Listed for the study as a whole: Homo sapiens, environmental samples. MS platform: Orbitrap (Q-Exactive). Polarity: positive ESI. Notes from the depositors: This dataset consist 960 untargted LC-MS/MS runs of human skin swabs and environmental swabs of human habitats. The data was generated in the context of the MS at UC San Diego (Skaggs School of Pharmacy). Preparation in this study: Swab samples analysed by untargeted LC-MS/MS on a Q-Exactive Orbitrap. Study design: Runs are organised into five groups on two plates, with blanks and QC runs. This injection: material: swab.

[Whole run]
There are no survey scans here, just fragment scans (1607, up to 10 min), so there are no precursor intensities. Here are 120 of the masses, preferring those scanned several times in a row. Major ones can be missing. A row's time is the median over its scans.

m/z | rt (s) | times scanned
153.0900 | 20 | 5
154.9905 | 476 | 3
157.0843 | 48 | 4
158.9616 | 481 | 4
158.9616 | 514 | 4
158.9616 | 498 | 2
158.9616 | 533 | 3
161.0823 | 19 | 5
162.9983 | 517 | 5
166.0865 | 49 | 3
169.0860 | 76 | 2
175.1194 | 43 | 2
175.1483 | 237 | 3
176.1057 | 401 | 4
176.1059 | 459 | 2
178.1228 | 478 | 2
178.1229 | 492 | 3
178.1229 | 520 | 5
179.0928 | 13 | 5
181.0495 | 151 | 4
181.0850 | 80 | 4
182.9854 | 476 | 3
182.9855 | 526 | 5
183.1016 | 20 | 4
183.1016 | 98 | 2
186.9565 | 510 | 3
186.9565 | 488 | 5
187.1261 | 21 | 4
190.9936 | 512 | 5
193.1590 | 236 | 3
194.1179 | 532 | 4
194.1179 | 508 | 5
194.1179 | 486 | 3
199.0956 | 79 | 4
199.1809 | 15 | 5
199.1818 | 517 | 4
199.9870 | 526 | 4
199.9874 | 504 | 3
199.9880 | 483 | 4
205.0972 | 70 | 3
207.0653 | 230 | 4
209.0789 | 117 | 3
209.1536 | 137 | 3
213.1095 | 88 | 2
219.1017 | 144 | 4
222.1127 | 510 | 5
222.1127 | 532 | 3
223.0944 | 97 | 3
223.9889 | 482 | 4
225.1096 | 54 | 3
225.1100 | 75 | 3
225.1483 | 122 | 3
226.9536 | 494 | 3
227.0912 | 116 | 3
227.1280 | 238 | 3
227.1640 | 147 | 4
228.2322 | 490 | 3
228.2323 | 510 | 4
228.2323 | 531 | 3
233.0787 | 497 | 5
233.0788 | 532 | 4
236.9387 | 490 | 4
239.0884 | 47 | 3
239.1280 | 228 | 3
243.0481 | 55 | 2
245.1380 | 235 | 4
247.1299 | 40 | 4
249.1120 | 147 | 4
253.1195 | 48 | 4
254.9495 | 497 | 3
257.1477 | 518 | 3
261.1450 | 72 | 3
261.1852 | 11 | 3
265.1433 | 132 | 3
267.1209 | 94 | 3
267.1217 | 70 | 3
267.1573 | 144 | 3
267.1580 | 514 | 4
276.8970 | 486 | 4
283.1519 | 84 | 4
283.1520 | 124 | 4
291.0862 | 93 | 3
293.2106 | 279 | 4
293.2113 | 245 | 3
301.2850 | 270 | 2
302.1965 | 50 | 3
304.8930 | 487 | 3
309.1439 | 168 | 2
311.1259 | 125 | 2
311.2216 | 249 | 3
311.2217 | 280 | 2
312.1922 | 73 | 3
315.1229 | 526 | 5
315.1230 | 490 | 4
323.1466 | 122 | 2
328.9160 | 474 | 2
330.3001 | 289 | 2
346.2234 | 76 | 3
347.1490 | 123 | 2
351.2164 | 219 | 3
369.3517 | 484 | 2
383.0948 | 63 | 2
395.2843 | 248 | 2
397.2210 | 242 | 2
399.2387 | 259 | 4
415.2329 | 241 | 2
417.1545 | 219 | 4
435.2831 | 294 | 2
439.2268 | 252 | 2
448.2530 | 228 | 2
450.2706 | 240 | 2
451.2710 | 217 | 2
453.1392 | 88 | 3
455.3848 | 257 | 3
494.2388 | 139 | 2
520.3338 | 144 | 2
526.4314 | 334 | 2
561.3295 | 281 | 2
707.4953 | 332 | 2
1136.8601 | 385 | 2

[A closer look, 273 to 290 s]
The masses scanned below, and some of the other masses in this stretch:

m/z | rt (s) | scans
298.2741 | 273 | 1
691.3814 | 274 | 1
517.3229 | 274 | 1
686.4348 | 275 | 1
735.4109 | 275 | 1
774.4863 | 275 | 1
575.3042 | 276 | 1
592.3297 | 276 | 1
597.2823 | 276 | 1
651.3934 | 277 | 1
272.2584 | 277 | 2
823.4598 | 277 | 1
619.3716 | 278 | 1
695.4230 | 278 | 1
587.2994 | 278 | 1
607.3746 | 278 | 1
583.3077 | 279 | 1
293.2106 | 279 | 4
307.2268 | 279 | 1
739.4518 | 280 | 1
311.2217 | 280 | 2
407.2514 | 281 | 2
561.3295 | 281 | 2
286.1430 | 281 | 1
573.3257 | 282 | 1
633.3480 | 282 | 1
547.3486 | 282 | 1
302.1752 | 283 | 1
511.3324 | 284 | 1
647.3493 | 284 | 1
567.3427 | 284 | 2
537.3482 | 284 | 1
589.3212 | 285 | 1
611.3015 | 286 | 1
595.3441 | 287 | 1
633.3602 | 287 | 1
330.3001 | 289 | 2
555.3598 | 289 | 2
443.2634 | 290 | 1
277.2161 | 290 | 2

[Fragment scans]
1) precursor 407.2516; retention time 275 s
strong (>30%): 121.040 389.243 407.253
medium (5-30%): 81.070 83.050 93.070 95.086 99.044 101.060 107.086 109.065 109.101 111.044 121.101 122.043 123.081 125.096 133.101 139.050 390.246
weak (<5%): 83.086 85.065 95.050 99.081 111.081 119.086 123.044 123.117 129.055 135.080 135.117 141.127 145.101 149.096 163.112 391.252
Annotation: Fragments with one fitting formula: 139.050 C6H7N2O2+, 133.101 C10H13+, 125.096 C8H13O+, 123.081 C8H11O+, 121.101 C9H13+, 111.044 C6H7O2+, 109.101 C8H13+, 109.065 C7H9O+, 107.086 C8H11+, 101.060 C5H9O2+, 99.044 C5H7O2+, 95.086 C7H11+, 93.070 C7H9+, 83.050 C5H7O+, 81.070 C6H9+.

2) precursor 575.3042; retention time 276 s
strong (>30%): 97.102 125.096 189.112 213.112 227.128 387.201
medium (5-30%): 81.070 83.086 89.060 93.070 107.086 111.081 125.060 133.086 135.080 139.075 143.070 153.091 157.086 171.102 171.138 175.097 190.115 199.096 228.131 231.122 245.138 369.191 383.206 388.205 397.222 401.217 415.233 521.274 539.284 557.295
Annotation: Ion formula probably C28H47O12+.
Assigned peaks: 81.070 C6H9+ | 83.086 C6H11+ | 89.060 C4H9O2+ | 93.070 C7H9+ | 97.102 C7H13+ | 107.086 C8H11+ | 111.081 C7H11O+ | 125.060 C7H9O2+ | 125.096 C8H13O+ | 133.086 C6H13O3+ | 135.080 C9H11O+ | 139.075 C8H11O2+ | 143.070 C7H11O3+ | 153.091 C9H13O2+ | 157.086 C8H13O3+ | 171.102 C9H15O3+ | 171.138 C10H19O2+ | 175.097 C8H15O4+ | 189.112 C9H17O4+ | 199.096 C10H15O4+ | 213.112 C11H17O4+ | 227.128 C12H19O4+ | 231.122 C11H19O5+ | 245.138 C12H21O5+ | 369.191 C19H29O7+ | 383.206 C20H31O7+ | 387.201 C19H31O8+ | 397.222 C21H33O7+ | 401.217 C20H33O8+ | 415.233 C21H35O8+ | 521.274 C28H41O9+ (loss of 3 H2O) | 539.284 C28H43O10+ (loss of 2 H2O) | 557.295 C28H45O11+ (loss of H2O)

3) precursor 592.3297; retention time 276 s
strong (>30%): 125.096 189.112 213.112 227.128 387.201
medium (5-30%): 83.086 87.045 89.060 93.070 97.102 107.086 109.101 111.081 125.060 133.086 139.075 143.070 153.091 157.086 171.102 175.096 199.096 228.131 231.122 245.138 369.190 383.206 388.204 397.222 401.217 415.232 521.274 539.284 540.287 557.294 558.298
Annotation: Ion formula probably C28H50NO12+.
Assigned peaks: 83.086 C6H11+ | 87.045 C4H7O2+ | 89.060 C4H9O2+ | 93.070 C7H9+ | 97.102 C7H13+ | 107.086 C8H11+ | 109.101 C8H13+ | 111.081 C7H11O+ | 125.060 C7H9O2+ | 125.096 C8H13O+ | 133.086 C6H13O3+ | 139.075 C8H11O2+ | 143.070 C7H11O3+ | 153.091 C9H13O2+ | 157.086 C8H13O3+ | 171.102 C9H15O3+ | 175.096 C8H15O4+ | 189.112 C9H17O4+ | 199.096 C10H15O4+ | 213.112 C11H17O4+ | 227.128 C12H19O4+ | 245.138 C12H21O5+ | 369.190 C19H29O7+ | 383.206 C20H31O7+ | 387.201 C19H31O8+ | 397.222 C21H33O7+ | 401.217 C20H33O8+ | 415.232 C21H35O8+ | 521.274 C28H41O9+ | 539.284 C28H43O10+ (loss of 2 H2O + NH3) | 557.294 C28H45O11+ (loss of H2O + NH3)

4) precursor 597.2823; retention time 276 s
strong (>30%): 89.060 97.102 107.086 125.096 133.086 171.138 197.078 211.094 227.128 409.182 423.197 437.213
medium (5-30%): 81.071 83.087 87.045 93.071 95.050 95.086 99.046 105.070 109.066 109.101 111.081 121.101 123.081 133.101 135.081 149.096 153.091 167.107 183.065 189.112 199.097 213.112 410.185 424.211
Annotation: Tentative formulas, best first: C35H42NaO7+, score 0.14. Fragments with one fitting formula: 135.081 C9H11O+, 133.101 C10H13+, 133.086 C6H13O3+, 125.096 C8H13O+, 123.081 C8H11O+, 121.101 C9H13+, 111.081 C7H11O+, 109.101 C8H13+, 107.086 C8H11+, 105.070 C8H9+, 97.102 C7H13+, 95.086 C7H11+, 95.050 C6H7O+, 89.060 C4H9O2+, 87.045 C4H7O2+, 81.071 C6H9+.

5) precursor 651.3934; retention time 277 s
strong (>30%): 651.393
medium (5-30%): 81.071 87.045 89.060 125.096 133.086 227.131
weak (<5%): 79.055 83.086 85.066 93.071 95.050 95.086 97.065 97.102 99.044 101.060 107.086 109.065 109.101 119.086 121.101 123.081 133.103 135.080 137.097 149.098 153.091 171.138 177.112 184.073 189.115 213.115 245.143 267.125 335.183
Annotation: [M+Na]+ of C30H60O13; best candidate, uncertain: CCCCCCCC(=O)OCCOCCOCCOCCOCCOCCOCCOCCOCCOCCOCCO. Another ion of the same compound would help confirm this. (p = 0.65).
Assigned peaks: 79.055 C6H7+ | 81.071 C6H9+ | 83.086 C6H11+ | 87.045 C4H7O2+ | 89.060 C4H9O2+ | 95.050 C6H7O+ | 95.086 C7H11+ | 97.065 C6H9O+ | 97.102 C7H13+ | 99.044 C5H7O2+ | 101.060 C5H9O2+ | 107.086 C8H11+ | 109.065 C7H9O+ | 109.101 C8H13+ | 119.086 C9H11+ | 121.101 C9H13+ | 123.081 C8H11O+ | 125.096 C8H13O+ | 133.086 C6H13O3+ | 135.080 C9H11O+ | 137.097 C9H13O+ | 153.091 C9H13O2+ | 171.138 C10H19O2+ | 177.112 C8H17O4+ | 651.393 C30H60NaO13+ (precursor)

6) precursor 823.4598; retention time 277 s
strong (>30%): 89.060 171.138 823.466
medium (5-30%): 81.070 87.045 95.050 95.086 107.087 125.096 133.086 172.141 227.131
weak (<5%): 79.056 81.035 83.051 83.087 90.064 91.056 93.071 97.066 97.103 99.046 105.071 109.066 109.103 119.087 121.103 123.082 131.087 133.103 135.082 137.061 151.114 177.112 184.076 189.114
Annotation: Fragments with one fitting formula: 133.086 C6H13O3+, 95.086 C7H11+, 95.050 C6H7O+, 89.060 C4H9O2+, 87.045 C4H7O2+, 81.070 C6H9+.

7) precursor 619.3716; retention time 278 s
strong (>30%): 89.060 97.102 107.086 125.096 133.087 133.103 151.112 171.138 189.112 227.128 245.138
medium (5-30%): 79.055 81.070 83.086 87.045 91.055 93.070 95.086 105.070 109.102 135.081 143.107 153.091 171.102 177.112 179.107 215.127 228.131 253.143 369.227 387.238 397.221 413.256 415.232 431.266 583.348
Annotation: Fragments with one fitting formula: 171.102 C9H15O3+, 151.112 C10H15O+, 143.107 C8H15O2+, 135.081 C9H11O+, 125.096 C8H13O+, 109.102 C8H13+, 107.086 C8H11+, 105.070 C8H9+, 97.102 C7H13+, 95.086 C7H11+, 93.070 C7H9+, 91.055 C7H7+, 89.060 C4H9O2+, 87.045 C4H7O2+, 83.086 C6H11+, 81.070 C6H9+, 79.055 C6H7+.

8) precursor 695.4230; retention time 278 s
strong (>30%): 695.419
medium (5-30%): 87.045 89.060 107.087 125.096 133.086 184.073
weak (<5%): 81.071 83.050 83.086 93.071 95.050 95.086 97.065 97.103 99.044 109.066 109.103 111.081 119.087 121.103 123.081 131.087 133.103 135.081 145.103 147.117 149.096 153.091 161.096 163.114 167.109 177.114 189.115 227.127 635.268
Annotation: Fragments with one fitting formula: 149.096 C10H13O+, 147.117 C11H15+, 135.081 C9H11O+, 133.086 C6H13O3+, 125.096 C8H13O+, 123.081 C8H11O+, 111.081 C7H11O+, 99.044 C5H7O2+, 97.065 C6H9O+, 95.086 C7H11+, 95.050 C6H7O+, 89.060 C4H9O2+, 87.045 C4H7O2+, 83.086 C6H11+, 83.050 C5H7O+, 81.071 C6H9+.

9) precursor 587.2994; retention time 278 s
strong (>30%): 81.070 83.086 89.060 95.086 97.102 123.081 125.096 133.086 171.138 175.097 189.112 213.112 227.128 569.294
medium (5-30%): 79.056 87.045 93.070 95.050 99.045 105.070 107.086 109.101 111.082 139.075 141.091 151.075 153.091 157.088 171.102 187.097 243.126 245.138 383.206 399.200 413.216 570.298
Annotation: Tentative formulas, best first: C29H48O10P+, score 0.25. Fragments with one fitting formula: 171.102 C9H15O3+, 133.086 C6H13O3+, 125.096 C8H13O+, 123.081 C8H11O+, 109.101 C8H13+, 107.086 C8H11+, 105.070 C8H9+, 99.045 C5H7O2+, 97.102 C7H13+, 95.086 C7H11+, 95.050 C6H7O+, 93.070 C7H9+, 89.060 C4H9O2+, 87.045 C4H7O2+, 83.086 C6H11+, 81.070 C6H9+.

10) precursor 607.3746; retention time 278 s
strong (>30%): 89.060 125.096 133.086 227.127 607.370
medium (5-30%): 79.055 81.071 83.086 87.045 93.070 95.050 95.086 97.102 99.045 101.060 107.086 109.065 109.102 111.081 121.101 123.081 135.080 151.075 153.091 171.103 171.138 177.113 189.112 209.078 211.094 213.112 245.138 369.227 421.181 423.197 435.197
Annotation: Fragments with one fitting formula: 171.103 C9H15O3+, 135.080 C9H11O+, 133.086 C6H13O3+, 125.096 C8H13O+, 123.081 C8H11O+, 121.101 C9H13+, 111.081 C7H11O+, 109.102 C8H13+, 109.065 C7H9O+, 107.086 C8H11+, 101.060 C5H9O2+, 99.045 C5H7O2+, 97.102 C7H13+, 95.086 C7H11+, 95.050 C6H7O+, 93.070 C7H9+, 89.060 C4H9O2+, 87.045 C4H7O2+, 83.086 C6H11+, 81.071 C6H9+, 79.055 C6H7+.

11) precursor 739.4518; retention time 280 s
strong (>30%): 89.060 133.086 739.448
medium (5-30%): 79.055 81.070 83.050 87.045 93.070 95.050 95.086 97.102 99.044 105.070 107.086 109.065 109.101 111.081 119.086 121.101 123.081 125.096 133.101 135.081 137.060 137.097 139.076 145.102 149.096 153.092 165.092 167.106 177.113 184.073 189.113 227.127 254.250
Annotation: Tentative formulas, best first: C40H68O10P+, score 0.11. Fragments with one fitting formula: 165.092 C10H13O2+, 153.092 C9H13O2+, 149.096 C10H13O+, 139.076 C8H11O2+, 135.081 C9H11O+, 133.101 C10H13+, 133.086 C6H13O3+, 125.096 C8H13O+, 123.081 C8H11O+, 121.101 C9H13+, 119.086 C9H11+, 111.081 C7H11O+, 109.101 C8H13+, 109.065 C7H9O+, 107.086 C8H11+, 105.070 C8H9+, 99.044 C5H7O2+, 97.102 C7H13+, 95.086 C7H11+, 95.050 C6H7O+, 93.070 C7H9+, 89.060 C4H9O2+, 87.045 C4H7O2+, 83.050 C5H7O+, 81.070 C6H9+.

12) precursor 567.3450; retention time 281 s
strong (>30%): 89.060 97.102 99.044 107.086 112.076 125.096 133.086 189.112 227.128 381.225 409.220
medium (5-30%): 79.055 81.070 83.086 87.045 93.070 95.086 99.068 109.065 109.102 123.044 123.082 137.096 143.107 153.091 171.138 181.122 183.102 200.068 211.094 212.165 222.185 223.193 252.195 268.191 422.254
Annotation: Fragments with one fitting formula: 143.107 C8H15O2+, 133.086 C6H13O3+, 125.096 C8H13O+, 112.076 C6H10NO+, 109.102 C8H13+, 109.065 C7H9O+, 107.086 C8H11+, 99.044 C5H7O2+, 97.102 C7H13+, 95.086 C7H11+, 93.070 C7H9+, 89.060 C4H9O2+, 87.045 C4H7O2+, 83.086 C6H11+, 81.070 C6H9+, 79.055 C6H7+.

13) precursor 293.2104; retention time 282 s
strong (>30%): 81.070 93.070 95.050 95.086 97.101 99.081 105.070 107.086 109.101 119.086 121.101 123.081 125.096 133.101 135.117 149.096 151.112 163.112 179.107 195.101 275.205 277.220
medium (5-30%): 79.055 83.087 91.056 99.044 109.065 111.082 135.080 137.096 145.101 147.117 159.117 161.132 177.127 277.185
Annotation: Fragments with one fitting formula: 161.132 C12H17+, 159.117 C12H15+, 147.117 C11H15+, 145.101 C11H13+, 137.096 C9H13O+, 135.117 C10H15+, 133.101 C10H13+, 125.096 C8H13O+, 123.081 C8H11O+, 121.101 C9H13+, 119.086 C9H11+, 109.101 C8H13+, 109.065 C7H9O+, 107.086 C8H11+, 105.070 C8H9+, 99.081 C6H11O+, 99.044 C5H7O2+, 97.101 C7H13+, 95.086 C7H11+, 95.050 C6H7O+, 93.070 C7H9+, 81.070 C6H9+, 79.055 C6H7+.

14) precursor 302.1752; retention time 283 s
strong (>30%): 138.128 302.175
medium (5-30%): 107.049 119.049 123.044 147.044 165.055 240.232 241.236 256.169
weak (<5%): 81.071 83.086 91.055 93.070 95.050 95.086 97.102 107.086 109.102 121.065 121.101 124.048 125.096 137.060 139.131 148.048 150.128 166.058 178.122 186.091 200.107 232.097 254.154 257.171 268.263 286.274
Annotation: Likely formula C18H23NO3 ([M+H]+, ion C18H24NO3+). (p = 0.77).
Assigned peaks: 81.071 C6H9+ | 83.086 C6H11+ | 91.055 C7H7+ | 93.070 C7H9+ | 95.050 C6H7O+ | 95.086 C7H11+ | 97.102 C7H13+ | 107.049 C7H7O+ | 107.086 C8H11+ | 109.102 C8H13+ | 119.049 C8H7O+ | 121.065 C8H9O+ | 121.101 C9H13+ | 123.044 C7H7O2+ | 125.096 C8H13O+ | 137.060 C8H9O2+ | 138.128 C9H16N+ | 147.044 C9H7O2+ | 150.128 C10H16N+ | 165.055 C9H9O3+ | 178.122 C11H16NO+ | 186.091 C12H12NO+ | 200.107 C13H14NO+ | 232.097 C13H14NO3+ (loss of C5H10) | 254.154 C17H20NO+ (loss of CH4O2) | 256.169 C17H22NO+ (loss of CH2O2) | 302.175 C18H24NO3+ (precursor)

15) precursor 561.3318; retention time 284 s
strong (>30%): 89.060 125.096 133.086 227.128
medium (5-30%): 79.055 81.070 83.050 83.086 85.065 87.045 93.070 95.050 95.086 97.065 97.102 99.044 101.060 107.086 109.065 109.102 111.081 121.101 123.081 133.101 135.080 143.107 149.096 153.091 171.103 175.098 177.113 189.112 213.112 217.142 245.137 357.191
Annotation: Fragments with one fitting formula: 143.107 C8H15O2+, 135.080 C9H11O+, 133.101 C10H13+, 133.086 C6H13O3+, 125.096 C8H13O+, 123.081 C8H11O+, 121.101 C9H13+, 111.081 C7H11O+, 109.102 C8H13+, 109.065 C7H9O+, 107.086 C8H11+, 101.060 C5H9O2+, 99.044 C5H7O2+, 97.102 C7H13+, 97.065 C6H9O+, 95.086 C7H11+, 95.050 C6H7O+, 93.070 C7H9+, 89.060 C4H9O2+, 87.045 C4H7O2+, 85.065 C5H9O+, 83.086 C6H11+, 83.050 C5H7O+, 81.070 C6H9+, 79.055 C6H7+.

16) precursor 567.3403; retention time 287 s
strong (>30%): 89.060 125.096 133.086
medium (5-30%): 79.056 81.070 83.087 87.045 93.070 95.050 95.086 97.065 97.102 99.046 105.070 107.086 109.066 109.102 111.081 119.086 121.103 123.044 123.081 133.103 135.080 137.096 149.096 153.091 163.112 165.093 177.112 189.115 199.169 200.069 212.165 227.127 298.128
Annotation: Tentative formulas, best first: C26H52N2O9P+, score 0.18. Fragments with one fitting formula: 137.096 C9H13O+, 133.086 C6H13O3+, 125.096 C8H13O+, 123.081 C8H11O+, 123.044 C7H7O2+, 119.086 C9H11+, 111.081 C7H11O+, 109.102 C8H13+, 107.086 C8H11+, 105.070 C8H9+, 97.102 C7H13+, 97.065 C6H9O+, 95.086 C7H11+, 95.050 C6H7O+, 93.070 C7H9+, 89.060 C4H9O2+, 87.045 C4H7O2+, 81.070 C6H9+.

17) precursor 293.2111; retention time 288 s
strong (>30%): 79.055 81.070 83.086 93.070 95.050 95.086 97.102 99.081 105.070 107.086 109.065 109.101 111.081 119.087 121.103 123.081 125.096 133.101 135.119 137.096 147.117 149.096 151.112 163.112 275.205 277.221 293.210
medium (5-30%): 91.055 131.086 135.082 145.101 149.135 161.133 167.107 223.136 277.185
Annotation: Ion formula C18H29O3+; adduct and structure open. (p = 1.00).
Assigned peaks: 79.055 C6H7+ | 81.070 C6H9+ | 83.086 C6H11+ | 91.055 C7H7+ | 93.070 C7H9+ | 95.050 C6H7O+ | 95.086 C7H11+ | 97.102 C7H13+ | 99.081 C6H11O+ | 105.070 C8H9+ | 107.086 C8H11+ | 109.065 C7H9O+ | 109.101 C8H13+ | 111.081 C7H11O+ | 123.081 C8H11O+ | 125.096 C8H13O+ | 131.086 C10H11+ | 133.101 C10H13+ | 137.096 C9H13O+ | 145.101 C11H13+ | 147.117 C11H15+ | 149.096 C10H13O+ | 151.112 C10H15O+ | 161.133 C12H17+ | 163.112 C11H15O+ | 167.107 C10H15O2+ | 293.210 C18H29O3+ (precursor)

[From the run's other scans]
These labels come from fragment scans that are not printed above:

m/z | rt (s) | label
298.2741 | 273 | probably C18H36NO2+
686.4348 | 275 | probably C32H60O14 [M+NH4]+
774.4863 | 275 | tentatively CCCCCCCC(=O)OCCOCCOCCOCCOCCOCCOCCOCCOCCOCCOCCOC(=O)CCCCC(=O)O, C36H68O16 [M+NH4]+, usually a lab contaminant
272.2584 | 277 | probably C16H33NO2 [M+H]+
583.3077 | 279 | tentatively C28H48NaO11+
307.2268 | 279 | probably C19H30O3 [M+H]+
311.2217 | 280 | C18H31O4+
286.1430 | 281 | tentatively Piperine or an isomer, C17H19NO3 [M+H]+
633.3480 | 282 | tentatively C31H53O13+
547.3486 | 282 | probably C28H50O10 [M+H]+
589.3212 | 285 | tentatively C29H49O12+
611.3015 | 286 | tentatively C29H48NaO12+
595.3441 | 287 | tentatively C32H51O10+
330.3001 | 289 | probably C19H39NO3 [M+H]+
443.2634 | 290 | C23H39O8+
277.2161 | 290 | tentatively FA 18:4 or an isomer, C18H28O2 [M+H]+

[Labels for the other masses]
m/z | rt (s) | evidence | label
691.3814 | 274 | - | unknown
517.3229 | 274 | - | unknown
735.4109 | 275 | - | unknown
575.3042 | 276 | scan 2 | tentatively C28H47O12+
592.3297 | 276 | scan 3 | tentatively C28H50NO12+
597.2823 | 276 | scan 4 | unknown
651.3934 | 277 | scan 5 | tentatively CCCCCCCC(=O)OCCOCCOCCOCCOCCOCCOCCOCCOCCOCCOCCO, C30H60O13 [M+Na]+, usually a lab contaminant
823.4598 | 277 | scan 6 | unknown
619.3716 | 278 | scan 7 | unknown
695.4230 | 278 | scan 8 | unknown
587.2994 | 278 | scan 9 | unknown
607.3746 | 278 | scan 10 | unknown
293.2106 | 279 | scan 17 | C18H29O3+
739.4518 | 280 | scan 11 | unknown
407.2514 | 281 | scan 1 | unknown
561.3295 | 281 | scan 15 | unknown
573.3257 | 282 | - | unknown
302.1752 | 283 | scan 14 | probably C18H23NO3 [M+H]+
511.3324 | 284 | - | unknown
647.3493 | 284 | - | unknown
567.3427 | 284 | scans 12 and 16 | unknown
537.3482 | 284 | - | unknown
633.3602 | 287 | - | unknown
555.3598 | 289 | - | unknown